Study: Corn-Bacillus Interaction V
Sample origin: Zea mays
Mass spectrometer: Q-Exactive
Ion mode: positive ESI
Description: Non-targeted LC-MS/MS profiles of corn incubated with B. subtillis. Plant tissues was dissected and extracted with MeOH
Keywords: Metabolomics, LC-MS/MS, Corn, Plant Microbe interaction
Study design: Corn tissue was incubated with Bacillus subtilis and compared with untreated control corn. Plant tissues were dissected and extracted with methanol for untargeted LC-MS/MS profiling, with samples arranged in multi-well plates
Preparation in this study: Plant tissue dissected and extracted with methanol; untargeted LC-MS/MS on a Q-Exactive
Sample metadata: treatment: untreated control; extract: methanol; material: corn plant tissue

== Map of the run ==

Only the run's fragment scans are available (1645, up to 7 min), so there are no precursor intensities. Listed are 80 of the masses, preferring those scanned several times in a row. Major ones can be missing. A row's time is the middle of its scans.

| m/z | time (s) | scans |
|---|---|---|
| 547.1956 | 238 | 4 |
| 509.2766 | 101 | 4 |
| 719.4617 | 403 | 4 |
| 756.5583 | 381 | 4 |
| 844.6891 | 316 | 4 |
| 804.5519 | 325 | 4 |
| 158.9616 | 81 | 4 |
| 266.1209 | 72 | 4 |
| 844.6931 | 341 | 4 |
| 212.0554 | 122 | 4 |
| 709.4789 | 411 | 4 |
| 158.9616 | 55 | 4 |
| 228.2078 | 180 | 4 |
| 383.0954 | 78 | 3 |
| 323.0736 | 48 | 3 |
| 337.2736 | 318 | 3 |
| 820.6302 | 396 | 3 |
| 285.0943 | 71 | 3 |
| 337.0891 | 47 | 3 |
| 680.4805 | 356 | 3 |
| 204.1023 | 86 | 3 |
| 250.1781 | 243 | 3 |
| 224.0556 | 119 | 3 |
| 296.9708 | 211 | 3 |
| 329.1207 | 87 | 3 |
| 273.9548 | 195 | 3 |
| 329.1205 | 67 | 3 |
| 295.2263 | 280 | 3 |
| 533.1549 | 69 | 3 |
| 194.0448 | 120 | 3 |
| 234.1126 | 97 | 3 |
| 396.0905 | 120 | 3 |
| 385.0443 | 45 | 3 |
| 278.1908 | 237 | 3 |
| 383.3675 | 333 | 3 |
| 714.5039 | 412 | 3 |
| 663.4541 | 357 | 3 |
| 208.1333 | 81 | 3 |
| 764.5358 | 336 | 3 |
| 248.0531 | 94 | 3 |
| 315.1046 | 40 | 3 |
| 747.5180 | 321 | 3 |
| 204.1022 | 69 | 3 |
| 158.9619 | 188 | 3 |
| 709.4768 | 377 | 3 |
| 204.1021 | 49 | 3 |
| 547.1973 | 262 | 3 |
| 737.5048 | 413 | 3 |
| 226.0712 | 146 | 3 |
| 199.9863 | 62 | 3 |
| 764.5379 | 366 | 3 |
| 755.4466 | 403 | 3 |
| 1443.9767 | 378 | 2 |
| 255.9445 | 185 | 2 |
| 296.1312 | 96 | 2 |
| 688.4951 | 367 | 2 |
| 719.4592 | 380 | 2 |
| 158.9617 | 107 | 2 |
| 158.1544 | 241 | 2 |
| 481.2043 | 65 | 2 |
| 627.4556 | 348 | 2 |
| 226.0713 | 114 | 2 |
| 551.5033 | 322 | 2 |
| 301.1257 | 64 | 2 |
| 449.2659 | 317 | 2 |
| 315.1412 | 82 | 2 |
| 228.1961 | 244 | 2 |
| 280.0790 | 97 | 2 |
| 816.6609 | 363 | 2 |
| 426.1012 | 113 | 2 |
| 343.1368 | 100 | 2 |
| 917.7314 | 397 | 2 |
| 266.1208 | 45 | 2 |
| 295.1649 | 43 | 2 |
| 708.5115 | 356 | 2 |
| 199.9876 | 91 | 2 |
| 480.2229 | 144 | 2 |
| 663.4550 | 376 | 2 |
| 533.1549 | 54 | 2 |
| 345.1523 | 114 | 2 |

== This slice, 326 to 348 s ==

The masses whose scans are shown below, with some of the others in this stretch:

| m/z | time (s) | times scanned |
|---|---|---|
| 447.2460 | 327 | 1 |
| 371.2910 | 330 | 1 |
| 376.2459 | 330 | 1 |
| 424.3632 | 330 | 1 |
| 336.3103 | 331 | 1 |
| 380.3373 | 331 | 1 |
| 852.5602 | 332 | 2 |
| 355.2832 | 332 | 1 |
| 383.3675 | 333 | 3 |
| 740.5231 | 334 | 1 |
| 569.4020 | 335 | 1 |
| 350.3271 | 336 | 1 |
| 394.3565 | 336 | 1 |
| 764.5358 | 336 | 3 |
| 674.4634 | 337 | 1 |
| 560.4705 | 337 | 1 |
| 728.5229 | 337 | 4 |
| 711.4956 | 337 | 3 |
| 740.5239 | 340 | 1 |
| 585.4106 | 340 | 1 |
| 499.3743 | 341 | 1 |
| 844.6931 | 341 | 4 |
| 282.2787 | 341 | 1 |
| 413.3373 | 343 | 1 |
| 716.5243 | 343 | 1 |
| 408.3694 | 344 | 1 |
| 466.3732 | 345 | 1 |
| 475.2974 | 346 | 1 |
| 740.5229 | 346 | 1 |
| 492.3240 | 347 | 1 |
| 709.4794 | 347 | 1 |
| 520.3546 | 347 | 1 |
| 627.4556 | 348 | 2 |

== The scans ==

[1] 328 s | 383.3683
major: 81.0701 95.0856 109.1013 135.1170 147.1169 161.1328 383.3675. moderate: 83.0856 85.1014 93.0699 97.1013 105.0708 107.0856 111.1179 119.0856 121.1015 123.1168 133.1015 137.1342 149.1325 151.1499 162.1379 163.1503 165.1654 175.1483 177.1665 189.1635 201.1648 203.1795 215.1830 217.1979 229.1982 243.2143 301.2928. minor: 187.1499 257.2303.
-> Composition C28H47+; not identified further. Estimated probability 1.00.
Peaks:
383.3675 C28H47+ (precursor)
203.1795 C15H23+ loss of C13H24
201.1648 C15H21+ loss of C13H26
189.1635 C14H21+ loss of C14H26
175.1483 C13H19+
161.1328 C12H17+
149.1325 C11H17+
147.1169 C11H15+
135.1170 C10H15+
133.1015 C10H13+
123.1168 C9H15+
121.1015 C9H13+
119.0856 C9H11+
109.1013 C8H13+
107.0856 C8H11+
105.0708 C8H9+
97.1013 C7H13+
95.0856 C7H11+
93.0699 C7H9+
85.1014 C6H13+
83.0856 C6H11+
81.0701 C6H9+
Chance of each structure:
Campesterol, CC(C)C(C)CCC(C)C1CCC2C3CC=C4CC(O)CCC4(C)C3CCC12C as [M+H-H2O]+ (0.26)
6alpha-hydroxycampestanol, CC(C)C(C)CCC(C)C1CCC2C3CC(O)C4CC(O)CCC4(C)C3CCC12C as [M+H-2H2O]+ (0.04)
not listed (0.70)

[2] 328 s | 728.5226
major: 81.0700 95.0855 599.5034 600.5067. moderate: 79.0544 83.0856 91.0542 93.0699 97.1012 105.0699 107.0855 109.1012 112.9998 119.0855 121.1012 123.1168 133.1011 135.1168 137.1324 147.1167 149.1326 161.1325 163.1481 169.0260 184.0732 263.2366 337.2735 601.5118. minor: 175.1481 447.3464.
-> Ion formula probably C40H75NO8P+. Estimated probability 0.85.
Peaks:
599.5034 C39H67O4+
447.3464 C28H47O4+
337.2735 C21H37O3+
263.2366 C18H31O+
184.0732 C5H15NO4P+
175.1481 C13H19+
169.0260 C4H10O5P+
163.1481 C12H19+
161.1325 C12H17+
149.1326 C11H17+
147.1167 C11H15+
137.1324 C10H17+
135.1168 C10H15+
133.1011 C10H13+
123.1168 C9H15+
121.1012 C9H13+
119.0855 C9H11+
112.9998 CH6O4P+
109.1012 C8H13+
107.0855 C8H11+
105.0699 C8H9+
97.1012 C7H13+
95.0855 C7H11+
93.0699 C7H9+
91.0542 C7H7+
83.0856 C6H11+
81.0700 C6H9+
79.0544 C6H7+

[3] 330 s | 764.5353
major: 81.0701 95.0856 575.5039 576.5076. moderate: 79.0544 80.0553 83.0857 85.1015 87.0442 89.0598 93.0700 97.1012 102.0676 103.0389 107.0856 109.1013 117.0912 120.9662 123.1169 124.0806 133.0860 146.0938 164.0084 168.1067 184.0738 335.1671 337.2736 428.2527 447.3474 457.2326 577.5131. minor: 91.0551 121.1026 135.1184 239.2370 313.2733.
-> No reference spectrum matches. Formula: undetermined. By mass alone: 123.1169 C9H15+, 117.0912 C6H13O2+, 109.1013 C8H13+, 107.0856 C8H11+, 103.0389 C4H7O3+, 97.1012 C7H13+, 95.0856 C7H11+, 93.0700 C7H9+, 89.0598 C4H9O2+, 87.0442 C4H7O2+, 85.1015 C6H13+, 83.0857 C6H11+, 81.0701 C6H9+, 79.0544 C6H7+.

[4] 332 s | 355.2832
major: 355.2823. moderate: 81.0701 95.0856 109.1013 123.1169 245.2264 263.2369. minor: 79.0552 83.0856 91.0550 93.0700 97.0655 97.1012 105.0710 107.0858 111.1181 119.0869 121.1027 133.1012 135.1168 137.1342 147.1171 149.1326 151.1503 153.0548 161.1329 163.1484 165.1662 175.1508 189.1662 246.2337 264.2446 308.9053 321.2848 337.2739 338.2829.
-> C21H39O4+; most likely C21H38O4 as [M+H]+. No structure assigned. Estimated probability 0.95.
Peaks:
355.2823 C21H39O4+ (precursor)
337.2739 C21H37O3+ loss of H2O
263.2369 C18H31O+ loss of C3H8O3
246.2337 C18H30+•
245.2264 C18H29+
163.1484 C12H19+ loss of C9H20O4
161.1329 C12H17+
153.0548 C8H9O3+
149.1326 C11H17+
147.1171 C11H15+
135.1168 C10H15+
133.1012 C10H13+
123.1169 C9H15+
109.1013 C8H13+
107.0858 C8H11+
97.1012 C7H13+
97.0655 C6H9O+
95.0856 C7H11+
93.0700 C7H9+
91.0550 C7H7+
83.0856 C6H11+
81.0701 C6H9+
79.0552 C6H7+

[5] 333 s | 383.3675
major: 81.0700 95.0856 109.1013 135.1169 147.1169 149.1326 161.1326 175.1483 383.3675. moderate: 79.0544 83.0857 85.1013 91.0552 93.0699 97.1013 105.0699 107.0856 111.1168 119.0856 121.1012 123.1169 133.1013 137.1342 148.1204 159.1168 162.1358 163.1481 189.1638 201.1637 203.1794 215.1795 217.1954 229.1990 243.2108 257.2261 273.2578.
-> Composition C28H47+; not identified further. Estimated probability 1.00.
Peaks:
383.3675 C28H47+ (precursor)
273.2578 C20H33+ loss of C8H14
257.2261 C19H29+ loss of C9H18
243.2108 C18H27+ loss of C10H20
217.1954 C16H25+ loss of C12H22
215.1795 C16H23+ loss of C12H24
203.1794 C15H23+ loss of C13H24
201.1637 C15H21+ loss of C13H26
189.1638 C14H21+ loss of C14H26
175.1483 C13H19+
163.1481 C12H19+
161.1326 C12H17+
159.1168 C12H15+
149.1326 C11H17+
147.1169 C11H15+
135.1169 C10H15+
133.1013 C10H13+
123.1169 C9H15+
121.1012 C9H13+
119.0856 C9H11+
111.1168 C8H15+
109.1013 C8H13+
107.0856 C8H11+
105.0699 C8H9+
97.1013 C7H13+
95.0856 C7H11+
93.0699 C7H9+
91.0552 C7H7+
85.1013 C6H13+
83.0857 C6H11+
81.0700 C6H9+
79.0544 C6H7+
Chance of each structure:
Campesterol, CC(C)C(C)CCC(C)C1CCC2C3CC=C4CC(O)CCC4(C)C3CCC12C as [M+H-H2O]+ (0.26)
6alpha-hydroxycampestanol, CC(C)C(C)CCC(C)C1CCC2C3CC(O)C4CC(O)CCC4(C)C3CCC12C as [M+H-2H2O]+ (0.04)
not listed (0.70)

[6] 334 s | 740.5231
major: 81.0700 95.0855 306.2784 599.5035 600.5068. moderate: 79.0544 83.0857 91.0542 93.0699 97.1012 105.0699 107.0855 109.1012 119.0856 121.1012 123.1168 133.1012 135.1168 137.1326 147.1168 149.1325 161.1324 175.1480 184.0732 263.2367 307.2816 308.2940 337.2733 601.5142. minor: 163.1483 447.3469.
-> Composition C41H75NO8P+; not identified further. Estimated probability 1.00.
Peaks:
599.5035 C39H67O4+ loss of C2H8NO4P
447.3469 C28H47O4+
337.2733 C21H37O3+
308.2940 C20H38NO+
306.2784 C20H36NO+
263.2367 C18H31O+
184.0732 C5H15NO4P+
175.1480 C13H19+
163.1483 C12H19+
161.1324 C12H17+
149.1325 C11H17+
147.1168 C11H15+
137.1326 C10H17+
135.1168 C10H15+
133.1012 C10H13+
123.1168 C9H15+
121.1012 C9H13+
119.0856 C9H11+
109.1012 C8H13+
107.0855 C8H11+
105.0699 C8H9+
97.1012 C7H13+
95.0855 C7H11+
93.0699 C7H9+
91.0542 C7H7+
83.0857 C6H11+
81.0700 C6H9+
79.0544 C6H7+

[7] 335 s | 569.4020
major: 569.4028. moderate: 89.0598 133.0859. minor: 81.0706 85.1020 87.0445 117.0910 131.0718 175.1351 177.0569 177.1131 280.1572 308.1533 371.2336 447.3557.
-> [M+Na]+ of C30H58O8; a weak lead is bis(2,3-dihydroxypropyl) tetracosanedioate, O=C(CCCCCCCCCCCCCCCCCCCCCCC(=O)OCC(O)CO)OCC(O)CO or something close to it. Another ion of the same compound would help confirm this. Estimated probability 0.51.
Peaks:
569.4028 C30H58NaO8+ (precursor)
117.0910 C6H13O2+
87.0445 C4H7O2+
85.1020 C6H13+
81.0706 C6H9+

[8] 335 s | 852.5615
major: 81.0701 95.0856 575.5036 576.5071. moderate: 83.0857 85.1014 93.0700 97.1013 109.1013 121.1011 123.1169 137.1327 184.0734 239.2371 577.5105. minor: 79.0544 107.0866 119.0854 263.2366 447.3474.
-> phosphatidylinositol; PI 34:2; C43H79O13P; [M+NH4]+.
Peaks:
575.5036 C37H67O4+
447.3474 C28H47O4+
263.2366 C18H31O+
239.2371 C16H31O+
137.1327 C10H17+
123.1169 C9H15+
121.1011 C9H13+
119.0854 C9H11+
109.1013 C8H13+
107.0866 C8H11+
97.1013 C7H13+
95.0856 C7H11+
93.0700 C7H9+
85.1014 C6H13+
83.0857 C6H11+
81.0701 C6H9+
79.0544 C6H7+

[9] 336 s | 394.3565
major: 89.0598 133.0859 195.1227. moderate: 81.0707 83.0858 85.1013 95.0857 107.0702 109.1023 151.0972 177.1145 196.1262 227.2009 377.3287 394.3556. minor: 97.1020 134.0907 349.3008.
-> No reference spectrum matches. Formula: undetermined. Losses from the precursor: NH3 to 377.3287. By mass alone: 107.0702 C4H11O3+, 95.0857 C7H11+, 89.0598 C4H9O2+, 85.1013 C6H13+, 83.0858 C6H11+, 81.0707 C6H9+.

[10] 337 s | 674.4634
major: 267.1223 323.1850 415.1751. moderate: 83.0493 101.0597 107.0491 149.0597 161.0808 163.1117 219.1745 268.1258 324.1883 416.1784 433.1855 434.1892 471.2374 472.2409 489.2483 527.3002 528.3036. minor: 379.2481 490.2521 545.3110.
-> Likely CC(C)(C)c1cc(CCC(=O)OCC(CO)(CO)COC(=O)CCc2cc(C(C)(C)C)c(O)c(C(C)(C)C)c2)cc(C(C)(C)C)c1O (C39H60O8, [M+NH4]+). Estimated probability 0.76.
Peaks:
545.3110 C31H45O8+ loss of C8H19N
489.2483 C27H37O8+ loss of C12H27N
433.1855 C23H29O8+
379.2481 C22H35O5+
323.1850 C18H27O5+
267.1223 C14H19O5+
219.1745 C15H23O+
163.1117 C11H15O+
161.0808 C7H13O4+
149.0597 C9H9O2+
107.0491 C7H7O+ hydroxybenzyl
101.0597 C5H9O2+
83.0493 C5H7O+
Chance of each structure for C39H60O8 [M+NH4]+:
CC(C)(C)c1cc(CCC(=O)OCC(CO)(CO)COC(=O)CCc2cc(C(C)(C)C)c(O)c(C(C)(C)C)c2)cc(C(C)(C)C)c1O (0.76)
not listed (0.24)

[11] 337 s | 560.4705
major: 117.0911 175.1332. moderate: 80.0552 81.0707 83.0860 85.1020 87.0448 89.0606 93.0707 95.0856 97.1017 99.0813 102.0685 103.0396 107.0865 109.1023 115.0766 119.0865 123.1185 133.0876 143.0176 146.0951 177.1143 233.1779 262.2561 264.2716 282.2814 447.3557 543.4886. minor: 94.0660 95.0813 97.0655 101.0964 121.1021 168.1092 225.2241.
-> Ion formula probably C32H66NO4S+. This scan alone may not settle the call. Estimated probability 0.71.
Peaks:
175.1332 C9H19O3+
121.1021 C9H13+
119.0865 C9H11+
117.0911 C6H13O2+
107.0865 C8H11+
103.0396 C4H7O3+
101.0964 C6H13O+
99.0813 C6H11O+
97.1017 C7H13+
97.0655 C6H9O+
95.0856 C7H11+
93.0707 C7H9+
87.0448 C4H7O2+
85.1020 C6H13+
83.0860 C6H11+
81.0707 C6H9+
Chance of each structure for C32H62O4S [M+NH4]+:
tridecyl 3-(3-oxo-3-tridecoxypropyl)sulfanylpropanoate, CCCCCCCCCCCCCOC(=O)CCSCCC(=O)OCCCCCCCCCCCCC (0.29)
not listed (0.71)

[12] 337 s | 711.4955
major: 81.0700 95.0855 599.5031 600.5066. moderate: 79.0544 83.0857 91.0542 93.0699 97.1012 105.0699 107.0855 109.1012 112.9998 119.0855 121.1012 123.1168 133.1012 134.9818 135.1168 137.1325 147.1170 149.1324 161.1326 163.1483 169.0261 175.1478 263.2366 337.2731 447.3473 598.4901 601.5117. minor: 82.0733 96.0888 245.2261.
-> [M+H]+ of C40H71O8P; a weak lead is CCCCCC=CCC=CCCCCCCCC(=O)OCC(COP(=O)(O)OC)OC(=O)CCCCCCCC=CCC=CCCCCC or something close to it. Estimated probability 0.56. Likely class: Glycerophospholipids.
Peaks:
599.5031 C39H67O4+ loss of CH5O4P
447.3473 C28H47O4+
337.2731 C21H37O3+
263.2366 C18H31O+
245.2261 C18H29+
175.1478 C13H19+
169.0261 C4H10O5P+
163.1483 C12H19+
161.1326 C12H17+
149.1324 C11H17+
147.1170 C11H15+
137.1325 C10H17+
135.1168 C10H15+
133.1012 C10H13+
123.1168 C9H15+
121.1012 C9H13+
119.0855 C9H11+
112.9998 CH6O4P+
109.1012 C8H13+
107.0855 C8H11+
105.0699 C8H9+
97.1012 C7H13+
95.0855 C7H11+
93.0699 C7H9+
91.0542 C7H7+
83.0857 C6H11+
81.0700 C6H9+
79.0544 C6H7+

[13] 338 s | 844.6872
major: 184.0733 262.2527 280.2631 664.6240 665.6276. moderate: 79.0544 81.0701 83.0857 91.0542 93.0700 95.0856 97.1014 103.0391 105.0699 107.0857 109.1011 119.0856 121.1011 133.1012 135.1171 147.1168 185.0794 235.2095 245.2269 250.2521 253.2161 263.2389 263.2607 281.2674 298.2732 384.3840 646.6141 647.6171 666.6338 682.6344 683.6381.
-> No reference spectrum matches. Formula: undetermined. Losses from the precursor: C6H10O5 to 682.6344, C6H12O6 to 664.6240. By mass alone: 147.1168 C11H15+, 135.1171 C10H15+, 133.1012 C10H13+, 121.1011 C9H13+, 119.0856 C9H11+, 109.1011 C8H13+, 107.0857 C8H11+, 105.0699 C8H9+, 103.0391 C4H7O3+, 97.1014 C7H13+, 95.0856 C7H11+, 93.0700 C7H9+, 91.0542 C7H7+, 83.0857 C6H11+, 81.0701 C6H9+, 79.0544 C6H7+.

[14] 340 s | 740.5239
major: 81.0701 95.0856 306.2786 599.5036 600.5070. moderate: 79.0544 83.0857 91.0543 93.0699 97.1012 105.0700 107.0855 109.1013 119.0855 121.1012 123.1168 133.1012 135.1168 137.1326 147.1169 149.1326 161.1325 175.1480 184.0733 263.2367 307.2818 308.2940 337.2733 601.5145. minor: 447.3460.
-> Composition C41H75NO8P+; not identified further. Estimated probability 1.00. Likely class: Glycerophospholipids.
Peaks:
599.5036 C39H67O4+ loss of C2H8NO4P
447.3460 C28H47O4+
337.2733 C21H37O3+
308.2940 C20H38NO+
306.2786 C20H36NO+
263.2367 C18H31O+
184.0733 C5H15NO4P+
175.1480 C13H19+
161.1325 C12H17+
149.1326 C11H17+
147.1169 C11H15+
137.1326 C10H17+
135.1168 C10H15+
133.1012 C10H13+
123.1168 C9H15+
121.1012 C9H13+
119.0855 C9H11+
109.1013 C8H13+
107.0855 C8H11+
105.0700 C8H9+
97.1012 C7H13+
95.0856 C7H11+
93.0699 C7H9+
91.0543 C7H7+
83.0857 C6H11+
81.0701 C6H9+
79.0544 C6H7+

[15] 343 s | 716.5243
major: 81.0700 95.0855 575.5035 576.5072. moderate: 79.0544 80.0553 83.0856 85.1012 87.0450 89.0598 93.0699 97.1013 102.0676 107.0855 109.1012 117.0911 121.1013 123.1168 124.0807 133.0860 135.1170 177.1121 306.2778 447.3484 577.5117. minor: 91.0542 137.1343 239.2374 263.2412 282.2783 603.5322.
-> phosphatidylethanolamine; PE 34:2; C39H74NO8P; [M+H]+.
Peaks:
575.5035 C37H67O4+ loss of C2H8NO4P
447.3484 C28H47O4+
306.2778 C20H36NO+
282.2783 C18H36NO+
239.2374 C16H31O+
135.1170 C10H15+
123.1168 C9H15+
121.1013 C9H13+
117.0911 C6H13O2+
109.1012 C8H13+
107.0855 C8H11+
97.1013 C7H13+
95.0855 C7H11+
93.0699 C7H9+
91.0542 C7H7+
87.0450 C4H7O2+
85.1012 C6H13+
83.0856 C6H11+
81.0700 C6H9+
79.0544 C6H7+

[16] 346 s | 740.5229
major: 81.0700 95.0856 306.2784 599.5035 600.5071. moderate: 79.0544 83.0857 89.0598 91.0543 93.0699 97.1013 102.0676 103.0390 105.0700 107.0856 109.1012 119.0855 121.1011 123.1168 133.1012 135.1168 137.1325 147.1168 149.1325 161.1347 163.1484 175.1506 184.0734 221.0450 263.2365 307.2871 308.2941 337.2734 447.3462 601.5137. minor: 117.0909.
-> Composition C41H75NO8P+; not identified further. Estimated probability 0.99.
Peaks:
599.5035 C39H67O4+ loss of C2H8NO4P
447.3462 C28H47O4+
337.2734 C21H37O3+
308.2941 C20H38NO+
306.2784 C20H36NO+
263.2365 C18H31O+
221.0450 C11H9O5+
184.0734 C5H15NO4P+
163.1484 C12H19+
149.1325 C11H17+
147.1168 C11H15+
137.1325 C10H17+
135.1168 C10H15+
133.1012 C10H13+
123.1168 C9H15+
121.1011 C9H13+
119.0855 C9H11+
117.0909 C6H13O2+
109.1012 C8H13+
107.0856 C8H11+
105.0700 C8H9+
103.0390 C4H7O3+
97.1013 C7H13+
95.0856 C7H11+
93.0699 C7H9+
91.0543 C7H7+
83.0857 C6H11+
81.0700 C6H9+
79.0544 C6H7+

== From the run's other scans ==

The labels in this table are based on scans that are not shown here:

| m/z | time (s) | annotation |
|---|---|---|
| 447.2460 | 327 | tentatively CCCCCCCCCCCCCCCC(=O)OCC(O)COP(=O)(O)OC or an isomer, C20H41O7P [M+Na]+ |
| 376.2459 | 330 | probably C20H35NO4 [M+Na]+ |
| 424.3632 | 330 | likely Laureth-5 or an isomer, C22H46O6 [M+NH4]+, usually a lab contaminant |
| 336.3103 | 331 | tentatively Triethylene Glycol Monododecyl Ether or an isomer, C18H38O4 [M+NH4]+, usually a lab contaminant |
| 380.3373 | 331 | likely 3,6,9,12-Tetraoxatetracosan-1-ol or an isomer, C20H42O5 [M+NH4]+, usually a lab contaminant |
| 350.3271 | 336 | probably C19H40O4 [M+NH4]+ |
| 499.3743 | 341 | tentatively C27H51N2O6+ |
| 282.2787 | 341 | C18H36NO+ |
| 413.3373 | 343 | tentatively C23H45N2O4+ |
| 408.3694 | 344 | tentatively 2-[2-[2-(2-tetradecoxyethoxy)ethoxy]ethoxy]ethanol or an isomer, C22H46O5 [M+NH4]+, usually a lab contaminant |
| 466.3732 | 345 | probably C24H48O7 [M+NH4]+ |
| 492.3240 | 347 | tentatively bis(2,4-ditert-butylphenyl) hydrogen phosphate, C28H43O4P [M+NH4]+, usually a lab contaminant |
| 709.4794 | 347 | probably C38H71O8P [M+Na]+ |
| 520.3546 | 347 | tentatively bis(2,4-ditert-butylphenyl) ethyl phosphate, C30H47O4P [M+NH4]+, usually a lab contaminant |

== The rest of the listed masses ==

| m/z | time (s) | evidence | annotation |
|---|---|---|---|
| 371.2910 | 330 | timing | probably [M+NH4]+ of the molecule that gives 376.2459 (C20H35NO4) |
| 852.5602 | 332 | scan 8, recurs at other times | PI 34:2, C43H79O13P [M+NH4]+ (perhaps background, or a peak's tail) |
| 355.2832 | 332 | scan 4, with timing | probably C21H38O4 [M+H]+, though it may just be [M+Na]+ of the molecule that gives 350.3271 (C19H40O4) |
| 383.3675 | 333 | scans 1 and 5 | C28H47+ |
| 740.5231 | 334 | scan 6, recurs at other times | C41H75NO8P+ (perhaps background, or a peak's tail) |
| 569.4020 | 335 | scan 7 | tentatively bis(2,3-dihydroxypropyl) tetracosanedioate or an isomer, C30H58O8 [M+Na]+ |
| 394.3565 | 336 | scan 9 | not assigned |
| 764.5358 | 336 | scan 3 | not assigned |
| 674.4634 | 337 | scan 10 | likely CC(C)(C)c1cc(CCC(=O)OCC(CO)(CO)COC(=O)CCc2cc(C(C)(C)C)c(O)c(C(C)(C)C)c2)cc(C(C)(C)C)c1O, C39H60O8 [M+NH4]+, usually a lab contaminant |
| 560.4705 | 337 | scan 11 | tentatively C32H66NO4S+ |
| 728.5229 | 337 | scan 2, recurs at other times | tentatively C40H75NO8P+ (perhaps background, or a peak's tail) |
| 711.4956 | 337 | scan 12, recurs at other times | tentatively CCCCCC=CCC=CCCCCCCCC(=O)OCC(COP(=O)(O)OC)OC(=O)CCCCCCCC=CCC=CCCCCC or an isomer, C40H71O8P [M+H]+ (perhaps background, or a peak's tail) |
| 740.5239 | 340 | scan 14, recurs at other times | C41H75NO8P+ (perhaps background, or a peak's tail) |
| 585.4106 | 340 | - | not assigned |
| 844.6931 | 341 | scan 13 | not assigned |
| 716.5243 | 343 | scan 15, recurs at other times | PE 34:2, C39H74NO8P [M+H]+ (perhaps background, or a peak's tail) |
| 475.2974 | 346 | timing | probably [M+H]+ of the molecule that gives 492.3240 (C28H43O4P), usually a lab contaminant |
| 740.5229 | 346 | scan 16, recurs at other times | C41H75NO8P+ (perhaps background, or a peak's tail) |
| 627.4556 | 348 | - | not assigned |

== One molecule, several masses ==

- At 330 s, 2 masses probably come from one molecule, C20H35NO4: 376.2459 [M+Na]+ and 371.2910 [M+NH4]+.
- At 347 s, 2 masses probably come from one molecule, tentatively bis(2,4-ditert-butylphenyl) hydrogen phosphate (C28H43O4P), usually a lab contaminant: 492.3240 [M+NH4]+ and 475.2974 [M+H]+.